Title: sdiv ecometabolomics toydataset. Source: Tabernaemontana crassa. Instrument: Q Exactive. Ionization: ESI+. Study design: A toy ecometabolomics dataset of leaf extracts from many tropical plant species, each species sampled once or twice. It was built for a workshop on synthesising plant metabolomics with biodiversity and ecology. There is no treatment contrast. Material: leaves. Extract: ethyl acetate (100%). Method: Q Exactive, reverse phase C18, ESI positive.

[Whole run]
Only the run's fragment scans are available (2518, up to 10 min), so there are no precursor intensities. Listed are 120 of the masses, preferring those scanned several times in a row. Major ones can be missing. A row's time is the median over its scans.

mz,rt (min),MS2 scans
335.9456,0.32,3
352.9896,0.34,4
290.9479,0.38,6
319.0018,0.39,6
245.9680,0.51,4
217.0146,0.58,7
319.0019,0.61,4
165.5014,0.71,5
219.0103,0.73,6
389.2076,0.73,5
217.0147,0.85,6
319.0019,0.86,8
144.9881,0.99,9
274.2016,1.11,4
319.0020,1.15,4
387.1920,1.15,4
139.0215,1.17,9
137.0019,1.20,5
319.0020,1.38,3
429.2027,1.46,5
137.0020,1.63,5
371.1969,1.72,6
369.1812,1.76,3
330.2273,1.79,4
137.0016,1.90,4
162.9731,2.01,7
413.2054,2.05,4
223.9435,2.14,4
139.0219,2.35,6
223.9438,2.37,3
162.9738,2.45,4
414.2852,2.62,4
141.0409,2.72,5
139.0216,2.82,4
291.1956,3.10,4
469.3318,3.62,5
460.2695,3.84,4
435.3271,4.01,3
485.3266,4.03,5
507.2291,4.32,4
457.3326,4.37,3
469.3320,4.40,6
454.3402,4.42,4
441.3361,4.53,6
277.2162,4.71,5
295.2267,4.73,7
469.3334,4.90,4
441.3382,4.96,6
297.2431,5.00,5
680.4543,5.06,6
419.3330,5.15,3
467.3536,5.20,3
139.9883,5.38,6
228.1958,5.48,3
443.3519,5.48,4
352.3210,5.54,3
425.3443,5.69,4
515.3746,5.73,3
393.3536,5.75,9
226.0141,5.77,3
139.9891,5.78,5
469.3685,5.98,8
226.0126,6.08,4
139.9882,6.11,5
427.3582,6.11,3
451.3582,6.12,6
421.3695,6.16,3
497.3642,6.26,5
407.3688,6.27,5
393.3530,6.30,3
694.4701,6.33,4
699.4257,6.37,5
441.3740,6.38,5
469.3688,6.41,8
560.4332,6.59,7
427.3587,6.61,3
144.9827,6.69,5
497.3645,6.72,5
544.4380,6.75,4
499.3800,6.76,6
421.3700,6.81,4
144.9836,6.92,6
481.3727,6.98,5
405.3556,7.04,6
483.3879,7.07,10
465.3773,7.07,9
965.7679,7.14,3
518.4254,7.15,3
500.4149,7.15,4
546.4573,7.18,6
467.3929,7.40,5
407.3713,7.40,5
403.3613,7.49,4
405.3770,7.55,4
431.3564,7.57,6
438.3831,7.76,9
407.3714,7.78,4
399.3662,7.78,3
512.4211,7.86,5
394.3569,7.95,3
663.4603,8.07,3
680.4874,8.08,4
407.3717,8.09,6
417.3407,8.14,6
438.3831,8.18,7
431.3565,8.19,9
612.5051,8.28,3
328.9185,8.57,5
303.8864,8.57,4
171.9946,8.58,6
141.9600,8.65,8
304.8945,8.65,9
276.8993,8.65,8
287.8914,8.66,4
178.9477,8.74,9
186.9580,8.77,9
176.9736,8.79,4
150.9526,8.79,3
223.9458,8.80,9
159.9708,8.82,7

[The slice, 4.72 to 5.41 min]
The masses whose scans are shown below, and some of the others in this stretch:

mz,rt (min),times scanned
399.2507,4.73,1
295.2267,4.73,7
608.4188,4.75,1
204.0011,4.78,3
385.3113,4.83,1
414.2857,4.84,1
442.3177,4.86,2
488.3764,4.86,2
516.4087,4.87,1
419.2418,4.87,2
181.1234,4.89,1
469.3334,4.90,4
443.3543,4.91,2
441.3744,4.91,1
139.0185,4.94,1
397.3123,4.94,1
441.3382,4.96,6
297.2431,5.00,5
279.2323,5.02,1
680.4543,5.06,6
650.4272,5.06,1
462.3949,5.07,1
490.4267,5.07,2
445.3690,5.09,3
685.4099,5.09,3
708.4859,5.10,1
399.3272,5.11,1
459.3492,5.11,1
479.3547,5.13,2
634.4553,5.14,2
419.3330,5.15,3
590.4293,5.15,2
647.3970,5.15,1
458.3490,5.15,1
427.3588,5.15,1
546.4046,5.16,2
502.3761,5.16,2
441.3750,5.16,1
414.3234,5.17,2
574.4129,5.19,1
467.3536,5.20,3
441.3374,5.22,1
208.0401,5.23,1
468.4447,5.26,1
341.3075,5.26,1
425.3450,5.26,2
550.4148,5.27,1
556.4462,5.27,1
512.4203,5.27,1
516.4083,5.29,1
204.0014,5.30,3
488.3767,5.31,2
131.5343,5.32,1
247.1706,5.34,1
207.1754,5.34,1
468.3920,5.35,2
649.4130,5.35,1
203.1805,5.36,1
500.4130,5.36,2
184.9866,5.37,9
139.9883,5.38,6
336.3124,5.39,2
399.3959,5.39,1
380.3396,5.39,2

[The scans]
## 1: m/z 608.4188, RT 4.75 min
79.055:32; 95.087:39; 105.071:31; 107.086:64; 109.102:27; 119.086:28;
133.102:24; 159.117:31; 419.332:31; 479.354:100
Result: Ion formula probably C34H58NO8+.
Assigned peaks:
- 79.055: C6H7+
- 95.087: C7H11+
- 105.071: C8H9+
- 107.086: C8H11+
- 109.102: C8H13+
- 119.086: C9H11+
- 133.102: C10H13+
- 159.117: C12H15+
- 479.354: C32H47O3+

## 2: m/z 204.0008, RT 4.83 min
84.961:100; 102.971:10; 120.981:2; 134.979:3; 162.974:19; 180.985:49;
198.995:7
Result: Reads as inorganic or metal-containing ion.

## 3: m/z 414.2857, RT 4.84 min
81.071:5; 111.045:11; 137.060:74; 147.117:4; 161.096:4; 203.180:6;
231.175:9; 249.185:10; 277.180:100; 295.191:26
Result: C22H40NO6+; most likely C22H36O6 as [M+NH4]+. No structure assigned. This scan alone may not settle the call.
Assigned peaks:
- 81.071: C6H9+
- 111.045: C6H7O2+
- 137.060: C8H9O2+
- 147.117: C11H15+
- 203.180: C15H23+
- 249.185: C16H25O2+
- 295.191: C17H27O4+

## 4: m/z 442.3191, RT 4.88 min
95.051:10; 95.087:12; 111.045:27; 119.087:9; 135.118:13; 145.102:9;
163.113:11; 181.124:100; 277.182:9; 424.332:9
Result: Ion formula probably C24H44NO6+.
Assigned peaks:
- 95.051: C6H7O+
- 95.087: C7H11+
- 111.045: C6H7O2+
- 119.087: C9H11+
- 135.118: C10H15+
- 145.102: C11H13+
- 163.113: C11H15O+
- 181.124: C11H17O2+

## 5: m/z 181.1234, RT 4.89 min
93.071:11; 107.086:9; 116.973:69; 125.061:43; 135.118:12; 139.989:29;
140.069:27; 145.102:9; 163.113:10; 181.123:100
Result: Ion formula C11H17O2+; adduct and structure open. This scan alone may not settle the call.

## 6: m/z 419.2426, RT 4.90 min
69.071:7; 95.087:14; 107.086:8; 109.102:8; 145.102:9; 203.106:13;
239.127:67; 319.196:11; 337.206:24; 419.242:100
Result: Appears at about the same time as scan 3, and together they fit one molecule, C22H36O6, as [M+NH4]+ there and [M+Na]+ here. So this ion is probably C22H36NaO6+.
Assigned peaks:
- 69.071: C5H9+
- 95.087: C7H11+
- 107.086: C8H11+
- 109.102: C8H13+
- 145.102: C11H13+
- 419.242: precursor

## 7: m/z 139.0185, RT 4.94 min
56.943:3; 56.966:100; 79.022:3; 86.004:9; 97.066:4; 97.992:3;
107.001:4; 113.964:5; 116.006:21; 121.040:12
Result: Reads as calcium adduct ion (CaC4H7N2O+).

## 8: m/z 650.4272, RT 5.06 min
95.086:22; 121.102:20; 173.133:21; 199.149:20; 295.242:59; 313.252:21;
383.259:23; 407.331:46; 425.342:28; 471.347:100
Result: Ion formula probably C36H60NO9+.
Assigned peaks:
- 95.086: C7H11+
- 173.133: C13H17+
- 199.149: C15H19+
- 295.242: C22H31+
- 313.252: C22H33O+
- 383.259: C25H35O3+
- 407.331: C29H43O+
- 425.342: C29H45O2+
- 471.347: C30H47O4+

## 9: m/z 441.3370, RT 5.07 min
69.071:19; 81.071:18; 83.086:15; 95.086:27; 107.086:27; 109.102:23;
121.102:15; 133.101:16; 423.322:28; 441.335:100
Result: Ion formula C29H45O3+; adduct and structure open.
Assigned peaks:
- 69.071: C5H9+
- 81.071: C6H9+
- 83.086: C6H11+
- 95.086: C7H11+
- 107.086: C8H11+
- 109.102: C8H13+
- 133.101: C10H13+
- 441.335: precursor

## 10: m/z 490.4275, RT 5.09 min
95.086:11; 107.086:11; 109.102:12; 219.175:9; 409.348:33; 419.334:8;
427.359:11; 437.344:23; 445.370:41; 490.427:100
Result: C31H56NO3+; most likely C31H52O3 as [M+NH4]+. No structure assigned.
Assigned peaks:
- 95.086: C7H11+
- 107.086: C8H11+
- 109.102: C8H13+
- 219.175: C15H23O+
- 409.348: C29H45O+
- 427.359: C29H47O2+
- 445.370: C29H49O3+
- 490.427: precursor

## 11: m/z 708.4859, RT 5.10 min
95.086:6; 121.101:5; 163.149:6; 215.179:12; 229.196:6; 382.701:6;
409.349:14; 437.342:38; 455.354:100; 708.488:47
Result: Small ions: 163.149 C12H19+, 95.086 C7H11+. Candidate ion formulas, none certain: C43H66NO7+, score 0.11.

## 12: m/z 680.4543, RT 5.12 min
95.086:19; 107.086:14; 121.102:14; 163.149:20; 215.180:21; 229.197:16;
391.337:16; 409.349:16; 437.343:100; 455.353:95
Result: Small ions: 163.149 C12H19+, 107.086 C8H11+, 95.086 C7H11+. Candidate ion formulas, none certain: C41H62NO7+, score 0.09.

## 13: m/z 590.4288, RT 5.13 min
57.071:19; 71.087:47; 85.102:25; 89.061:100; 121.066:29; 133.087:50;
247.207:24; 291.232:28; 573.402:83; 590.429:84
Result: Tentatively CCCCCCCCCc1ccc(OCCOCCOCCOCCOCCOCCOCCOCCO)cc1 or a related isomer (C31H56O9, [M+NH4]+). Likely class: Phenol ethers.
Assigned peaks:
- 57.071: C4H9+
- 71.087: C5H11+
- 85.102: C6H13+
- 121.066: C8H9O+
- 247.207: C17H27O+
- 291.232: C19H31O2+
- 573.402: C31H57O9+
- 590.429: precursor
Structure candidates for C31H56O9 [M+NH4]+, most likely first:
- CCCCCCCCCc1ccc(OCCOCCOCCOCCOCCOCCOCCOCCO)cc1, p=42%
- CCCCCCC(C)(C)c1ccc(OCCOCCOCCOCCOCCOCCOCCOCCO)cc1, p=7%
- CCC(C)CCC(CC)c1ccc(OCCOCCOCCOCCOCCOCCOCCOCCO)cc1, p=3%
- other, p=48%

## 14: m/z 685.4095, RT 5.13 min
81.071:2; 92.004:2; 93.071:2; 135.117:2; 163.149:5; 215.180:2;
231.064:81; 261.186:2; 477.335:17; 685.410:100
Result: Small ions: 163.149 C12H19+. Candidate ion formulas, none certain: C36H62O10P+, score 0.10.

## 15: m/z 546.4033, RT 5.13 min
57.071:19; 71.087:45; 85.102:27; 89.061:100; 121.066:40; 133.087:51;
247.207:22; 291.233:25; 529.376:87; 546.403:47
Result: Tentatively CCCCCCCCCc1ccc(OCCOCCOCCOCCOCCOCCOCCO)cc1 (C29H52O8, [M+NH4]+). Likely class: Phenol ethers.
Assigned peaks:
- 57.071: C4H9+
- 71.087: C5H11+
- 85.102: C6H13+
- 121.066: C8H9O+
- 247.207: C17H27O+
- 291.233: C19H31O2+
- 529.376: C29H53O8+
- 546.403: precursor
Structure candidates for C29H52O8 [M+NH4]+, most likely first:
- CCCCCCCCCc1ccc(OCCOCCOCCOCCOCCOCCOCCO)cc1, p=56%
- CCCCCCC(C)(C)c1ccc(OCCOCCOCCOCCOCCOCCOCCO)cc1, p=9%
- CCC(C)CCC(CC)c1ccc(OCCOCCOCCOCCOCCOCCOCCO)cc1, p=4%
- other, p=31%

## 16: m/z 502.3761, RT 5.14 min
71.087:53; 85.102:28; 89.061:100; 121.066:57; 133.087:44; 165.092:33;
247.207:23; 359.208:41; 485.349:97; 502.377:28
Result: C27H52NO7+; most likely C27H48O7 as [M+NH4]+. No structure assigned. Likely class: Benzene and substituted derivatives.
Assigned peaks:
- 71.087: C5H11+
- 85.102: C6H13+
- 121.066: C8H9O+
- 165.092: C10H13O2+
- 247.207: C17H27O+
- 359.208: C18H31O7+
- 485.349: C27H49O7+
- 502.377: precursor
Structure candidates for C27H48O7 [M+NH4]+, most likely first:
- CCCCCCC(C)(C)c1ccc(OCCOCCOCCOCCOCCOCCO)cc1, p=21%
- CCCCCCCCCc1ccc(OCCOCCOCCOCCOCCOCCO)cc1, p=14%
- other, p=65%

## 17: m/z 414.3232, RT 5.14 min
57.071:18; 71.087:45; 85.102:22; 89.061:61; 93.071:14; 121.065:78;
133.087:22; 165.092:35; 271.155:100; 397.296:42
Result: C23H44NO5+; most likely C23H40O5 as [M+NH4]+. No structure assigned.
Assigned peaks:
- 57.071: C4H9+
- 71.087: C5H11+
- 85.102: C6H13+
- 93.071: C7H9+
- 121.065: C8H9O+
- 165.092: C10H13O2+
- 271.155: C14H23O5+
- 397.296: C23H41O5+

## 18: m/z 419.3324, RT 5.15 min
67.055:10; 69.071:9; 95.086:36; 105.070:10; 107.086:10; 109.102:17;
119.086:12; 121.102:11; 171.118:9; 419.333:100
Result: Ion formula probably C30H43O+.
Assigned peaks:
- 67.055: C5H7+
- 69.071: C5H9+
- 95.086: C7H11+
- 105.070: C8H9+
- 107.086: C8H11+
- 109.102: C8H13+
- 119.086: C9H11+
- 171.118: C13H15+
- 419.333: precursor

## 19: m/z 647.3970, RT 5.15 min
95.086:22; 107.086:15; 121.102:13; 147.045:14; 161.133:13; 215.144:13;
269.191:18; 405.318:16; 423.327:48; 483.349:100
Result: Small ions: 161.133 C12H17+, 107.086 C8H11+, 95.086 C7H11+. Candidate ion formulas, none certain: C40H55O7+, score 0.10.

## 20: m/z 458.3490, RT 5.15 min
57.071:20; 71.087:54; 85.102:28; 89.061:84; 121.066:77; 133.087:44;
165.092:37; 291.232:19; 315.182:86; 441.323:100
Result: Tentatively CCCCCCC(C)(C)c1ccc(OCCOCCOCCOCCOCCO)cc1 or a related isomer (C25H44O6, [M+NH4]+). Likely class: Benzene and substituted derivatives.
Assigned peaks:
- 57.071: C4H9+
- 71.087: C5H11+
- 85.102: C6H13+
- 121.066: C8H9O+
- 165.092: C10H13O2+
- 315.182: C16H27O6+
- 441.323: C25H45O6+
Structure candidates for C25H44O6 [M+NH4]+, most likely first:
- CCCCCCC(C)(C)c1ccc(OCCOCCOCCOCCOCCO)cc1, p=40%
- CCCCCCCCCc1ccc(OCCOCCOCCOCCOCCO)cc1, p=12%
- CCC(C)CCC(CC)c1ccc(OCCOCCOCCOCCOCCO)cc1, p=3%
- other, p=45%

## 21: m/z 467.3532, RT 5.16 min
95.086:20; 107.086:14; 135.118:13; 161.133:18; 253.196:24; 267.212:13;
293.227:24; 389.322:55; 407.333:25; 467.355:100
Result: Ion formula probably C29H48NaO3+. Another ion of the same compound would help confirm this.
Assigned peaks:
- 95.086: C7H11+
- 107.086: C8H11+
- 135.118: C10H15+
- 161.133: C12H17+
- 253.196: C19H25+
- 467.355: precursor

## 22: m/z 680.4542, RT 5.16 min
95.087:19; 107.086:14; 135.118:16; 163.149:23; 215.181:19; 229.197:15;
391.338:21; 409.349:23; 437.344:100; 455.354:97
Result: Small ions: 163.149 C12H19+, 135.118 C10H15+, 107.086 C8H11+, 95.087 C7H11+. Candidate ion formulas, none certain: C41H62NO7+, score 0.09.

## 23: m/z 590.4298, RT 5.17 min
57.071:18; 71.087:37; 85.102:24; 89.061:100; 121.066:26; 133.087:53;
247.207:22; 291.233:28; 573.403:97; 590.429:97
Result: Tentatively CCCCCCCCCc1ccc(OCCOCCOCCOCCOCCOCCOCCOCCO)cc1 or a related isomer (C31H56O9, [M+NH4]+). Likely class: Phenol ethers.
Assigned peaks:
- 57.071: C4H9+
- 71.087: C5H11+
- 85.102: C6H13+
- 121.066: C8H9O+
- 247.207: C17H27O+
- 291.233: C19H31O2+
- 573.403: C31H57O9+
- 590.429: precursor
Structure candidates for C31H56O9 [M+NH4]+, most likely first:
- CCCCCCCCCc1ccc(OCCOCCOCCOCCOCCOCCOCCOCCO)cc1, p=42%
- CCCCCCC(C)(C)c1ccc(OCCOCCOCCOCCOCCOCCOCCOCCO)cc1, p=7%
- CCC(C)CCC(CC)c1ccc(OCCOCCOCCOCCOCCOCCOCCOCCO)cc1, p=3%
- other, p=48%

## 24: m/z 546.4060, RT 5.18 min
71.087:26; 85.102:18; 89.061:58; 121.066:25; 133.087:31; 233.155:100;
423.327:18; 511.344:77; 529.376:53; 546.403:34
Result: C29H56NO8+; most likely C29H52O8 as [M+NH4]+. No structure assigned. Likely class: Phenol ethers. This scan alone may not settle the call.
Assigned peaks:
- 71.087: C5H11+
- 85.102: C6H13+
- 121.066: C8H9O+
- 233.155: C15H21O2+
- 529.376: C29H53O8+
- 546.403: precursor
Structure candidates for C29H52O8 [M+NH4]+, most likely first:
- CCCCCCCCCc1ccc(OCCOCCOCCOCCOCCOCCOCCO)cc1, p=49%
- CCCCCCC(C)(C)c1ccc(OCCOCCOCCOCCOCCOCCOCCO)cc1, p=8%
- CCC(C)CCC(CC)c1ccc(OCCOCCOCCOCCOCCOCCOCCO)cc1, p=3%
- other, p=40%

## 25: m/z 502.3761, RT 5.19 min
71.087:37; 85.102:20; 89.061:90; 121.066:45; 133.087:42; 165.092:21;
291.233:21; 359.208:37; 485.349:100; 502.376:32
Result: C27H52NO7+; most likely C27H48O7 as [M+NH4]+. No structure assigned. Likely class: Benzene and substituted derivatives.
Assigned peaks:
- 71.087: C5H11+
- 85.102: C6H13+
- 121.066: C8H9O+
- 165.092: C10H13O2+
- 359.208: C18H31O7+
- 485.349: C27H49O7+
- 502.376: precursor
Structure candidates for C27H48O7 [M+NH4]+, most likely first:
- CCCCCCC(C)(C)c1ccc(OCCOCCOCCOCCOCCOCCO)cc1, p=21%
- CCCCCCCCCc1ccc(OCCOCCOCCOCCOCCOCCO)cc1, p=14%
- other, p=65%

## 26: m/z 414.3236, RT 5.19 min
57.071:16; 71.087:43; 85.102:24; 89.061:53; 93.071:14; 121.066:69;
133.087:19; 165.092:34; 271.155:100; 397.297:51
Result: C23H44NO5+; most likely C23H40O5 as [M+NH4]+. No structure assigned.
Assigned peaks:
- 57.071: C4H9+
- 71.087: C5H11+
- 85.102: C6H13+
- 93.071: C7H9+
- 121.066: C8H9O+
- 165.092: C10H13O2+
- 271.155: C14H23O5+
- 397.297: C23H41O5+

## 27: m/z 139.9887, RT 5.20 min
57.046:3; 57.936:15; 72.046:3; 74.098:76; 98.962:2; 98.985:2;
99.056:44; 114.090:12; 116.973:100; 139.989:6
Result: Reads as inorganic or metal-containing ion. This scan alone may not settle the call.

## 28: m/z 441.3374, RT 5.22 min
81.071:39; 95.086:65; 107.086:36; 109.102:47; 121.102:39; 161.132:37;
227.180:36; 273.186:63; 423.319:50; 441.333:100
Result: Small ions: 109.102 C8H13+, 107.086 C8H11+, 95.086 C7H11+, 81.071 C6H9+.

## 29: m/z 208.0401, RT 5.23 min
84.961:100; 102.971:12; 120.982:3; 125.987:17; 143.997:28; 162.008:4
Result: Reads as calcium adduct ion (CaC7H10N3O2+).

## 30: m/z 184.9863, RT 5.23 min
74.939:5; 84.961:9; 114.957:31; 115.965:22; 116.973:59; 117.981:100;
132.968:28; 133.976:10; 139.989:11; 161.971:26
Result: Reads as inorganic or metal-containing ion.

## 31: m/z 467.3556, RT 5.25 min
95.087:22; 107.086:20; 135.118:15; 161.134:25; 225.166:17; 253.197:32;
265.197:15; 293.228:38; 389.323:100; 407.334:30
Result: Precursor loses C2H4O2 to 407.334. Candidate ion formulas, none certain: C31H47O3+, score 0.67. If C31H47O3+: assigned product ions: 407.334 C29H43O+, 389.323 C29H41+, 293.228 C22H29+, 265.197 C20H25+, 253.197 C19H25+, 225.166 C17H21+, 161.134 C12H17+, 135.118 C10H15+, 107.086 C8H11+, 95.087 C7H11+.

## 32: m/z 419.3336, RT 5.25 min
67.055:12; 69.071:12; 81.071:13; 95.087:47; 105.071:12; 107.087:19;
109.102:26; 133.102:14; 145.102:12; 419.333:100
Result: Ion formula probably C30H43O+.
Assigned peaks:
- 67.055: C5H7+
- 69.071: C5H9+
- 81.071: C6H9+
- 95.087: C7H11+
- 105.071: C8H9+
- 107.087: C8H11+
- 109.102: C8H13+
- 133.102: C10H13+
- 145.102: C11H13+
- 419.333: precursor

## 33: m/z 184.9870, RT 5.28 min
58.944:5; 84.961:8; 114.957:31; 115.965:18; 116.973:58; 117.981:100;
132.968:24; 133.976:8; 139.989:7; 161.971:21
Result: Reads as inorganic or metal-containing ion.

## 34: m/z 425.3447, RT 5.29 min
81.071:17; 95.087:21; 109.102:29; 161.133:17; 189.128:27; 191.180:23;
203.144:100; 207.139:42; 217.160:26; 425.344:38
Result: C29H45O2+; most likely C29H44O2 as [M+H]+. No structure assigned. This scan alone may not settle the call.
Assigned peaks:
- 81.071: C6H9+
- 95.087: C7H11+
- 109.102: C8H13+
- 161.133: C12H17+
- 189.128: C13H17O+
- 191.180: C14H23+
- 203.144: C14H19O+
- 207.139: C13H19O2+
- 217.160: C15H21O+
- 425.344: precursor
Structure candidates for C29H44O2 [M+H]+, most likely first:
- CC1(C)CCC2=C(C1)C1=CCC3C4(C)CCC(O)C(C)(C)C4CCC3(C)C1(C)CC2=O, p=14%
- CC1CC(=O)C2=C(C3=CCC4C5(C)CCC(O)C(C)(C)C5CCC4(C)C3(C)CC2)C1C, p=4%
- CC(C)C1CCC2=C1C1=CCC3C4(C)CCC(O)C(C)(C)C4CCC3(C)C1(C)CC2=O, p=3%
- other, p=79%

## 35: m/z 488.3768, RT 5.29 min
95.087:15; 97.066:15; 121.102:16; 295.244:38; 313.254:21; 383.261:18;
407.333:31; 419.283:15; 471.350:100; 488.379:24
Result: C30H50NO4+; most likely C30H46O4 as [M+NH4]+. No structure assigned.
Assigned peaks:
- 95.087: C7H11+
- 97.066: C6H9O+
- 295.244: C22H31+
- 313.254: C22H33O+
- 407.333: C29H43O+
- 471.350: C30H47O4+
- 488.379: precursor

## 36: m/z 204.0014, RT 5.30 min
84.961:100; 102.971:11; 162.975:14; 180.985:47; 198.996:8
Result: Reads as inorganic or metal-containing ion.

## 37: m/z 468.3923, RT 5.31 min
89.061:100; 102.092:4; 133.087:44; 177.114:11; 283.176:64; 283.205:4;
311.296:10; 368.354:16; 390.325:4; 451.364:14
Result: Tentatively Hexaethylene glycol monododecyl ether, CCCCCCCCCCCCOCCOCCOCCOCCOCCOCCO or a related isomer (C24H50O7, [M+NH4]+). Likely class: Organooxygen compounds.
Assigned peaks:
- 283.176: C12H27O7+
- 368.354: C23H46NO2+
- 451.364: C24H51O7+

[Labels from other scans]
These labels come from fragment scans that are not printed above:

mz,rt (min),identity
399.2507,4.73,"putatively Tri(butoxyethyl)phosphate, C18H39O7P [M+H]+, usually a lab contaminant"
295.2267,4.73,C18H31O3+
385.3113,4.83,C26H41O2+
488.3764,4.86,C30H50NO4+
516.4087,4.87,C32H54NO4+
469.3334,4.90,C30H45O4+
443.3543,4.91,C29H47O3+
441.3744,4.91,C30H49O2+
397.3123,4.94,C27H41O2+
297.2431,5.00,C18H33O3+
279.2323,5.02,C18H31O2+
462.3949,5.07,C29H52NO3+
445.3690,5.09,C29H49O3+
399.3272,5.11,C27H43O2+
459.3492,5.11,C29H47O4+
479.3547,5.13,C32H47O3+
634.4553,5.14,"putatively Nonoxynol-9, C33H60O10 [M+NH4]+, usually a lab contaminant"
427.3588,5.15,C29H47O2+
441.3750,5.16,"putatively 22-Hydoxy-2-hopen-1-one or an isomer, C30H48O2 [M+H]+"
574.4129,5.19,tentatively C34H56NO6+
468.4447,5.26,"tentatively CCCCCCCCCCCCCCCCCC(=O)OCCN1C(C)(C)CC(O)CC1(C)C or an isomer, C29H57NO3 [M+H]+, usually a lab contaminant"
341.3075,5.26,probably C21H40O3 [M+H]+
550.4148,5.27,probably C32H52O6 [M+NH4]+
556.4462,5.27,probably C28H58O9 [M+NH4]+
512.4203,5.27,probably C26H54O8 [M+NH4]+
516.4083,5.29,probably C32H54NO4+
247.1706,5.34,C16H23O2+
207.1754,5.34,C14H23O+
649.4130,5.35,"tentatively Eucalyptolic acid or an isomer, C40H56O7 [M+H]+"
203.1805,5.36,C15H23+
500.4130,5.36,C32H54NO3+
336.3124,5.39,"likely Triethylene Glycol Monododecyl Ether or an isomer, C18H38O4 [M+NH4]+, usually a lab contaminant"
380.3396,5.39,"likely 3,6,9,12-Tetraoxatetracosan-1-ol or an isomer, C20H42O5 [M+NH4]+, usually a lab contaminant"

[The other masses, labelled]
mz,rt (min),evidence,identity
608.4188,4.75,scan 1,tentatively C34H58NO8+
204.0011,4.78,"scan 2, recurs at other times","probably an inorganic or metal-containing ion (perhaps background, or a peak's tail)"
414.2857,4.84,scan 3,probably C22H36O6 [M+NH4]+
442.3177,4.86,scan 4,tentatively C24H44NO6+
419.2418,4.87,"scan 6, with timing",probably [M+Na]+ of the molecule that gives 414.2857 (C22H36O6)
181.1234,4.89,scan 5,probably C11H17O2+
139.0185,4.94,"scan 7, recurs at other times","probably a calcium adduct ion (perhaps background, or a peak's tail)"
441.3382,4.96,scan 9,C29H45O3+
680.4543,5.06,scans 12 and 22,unlabelled
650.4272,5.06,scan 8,tentatively C36H60NO9+
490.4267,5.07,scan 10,probably C31H52O3 [M+NH4]+
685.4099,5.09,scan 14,unlabelled
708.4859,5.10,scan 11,unlabelled
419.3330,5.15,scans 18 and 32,tentatively C30H43O+
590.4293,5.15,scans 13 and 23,"tentatively CCCCCCCCCc1ccc(OCCOCCOCCOCCOCCOCCOCCOCCO)cc1 or an isomer, C31H56O9 [M+NH4]+, usually a lab contaminant"
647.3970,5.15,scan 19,unlabelled
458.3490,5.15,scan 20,"tentatively CCCCCCC(C)(C)c1ccc(OCCOCCOCCOCCOCCO)cc1 or an isomer, C25H44O6 [M+NH4]+, usually a lab contaminant"
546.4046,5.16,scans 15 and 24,"tentatively CCCCCCCCCc1ccc(OCCOCCOCCOCCOCCOCCOCCO)cc1, C29H52O8 [M+NH4]+, usually a lab contaminant"
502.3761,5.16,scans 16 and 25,"probably C27H48O7 [M+NH4]+, in a PEG-type series, so probably a contaminant"
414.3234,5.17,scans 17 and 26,"probably C23H40O5 [M+NH4]+, in a PEG-type series, so probably a contaminant"
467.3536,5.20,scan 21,tentatively C29H48NaO3+
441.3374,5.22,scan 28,unlabelled
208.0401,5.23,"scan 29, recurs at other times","probably a calcium adduct ion (perhaps background, or a peak's tail)"
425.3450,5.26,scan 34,probably C29H44O2 [M+H]+
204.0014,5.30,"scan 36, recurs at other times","probably an inorganic or metal-containing ion (perhaps background, or a peak's tail)"
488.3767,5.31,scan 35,probably C30H46O4 [M+NH4]+
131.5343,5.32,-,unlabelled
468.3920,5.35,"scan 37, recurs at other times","tentatively Hexaethylene glycol monododecyl ether or an isomer, C24H50O7 [M+NH4]+, usually a lab contaminant (perhaps background, or a peak's tail)"
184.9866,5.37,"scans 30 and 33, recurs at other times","probably an inorganic or metal-containing ion (perhaps background, or a peak's tail)"
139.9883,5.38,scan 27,probably an inorganic or metal-containing ion
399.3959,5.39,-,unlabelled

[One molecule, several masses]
- At 4.84 min, 2 masses probably come from one molecule, C22H36O6: 414.2857 [M+NH4]+ and 419.2418 [M+Na]+.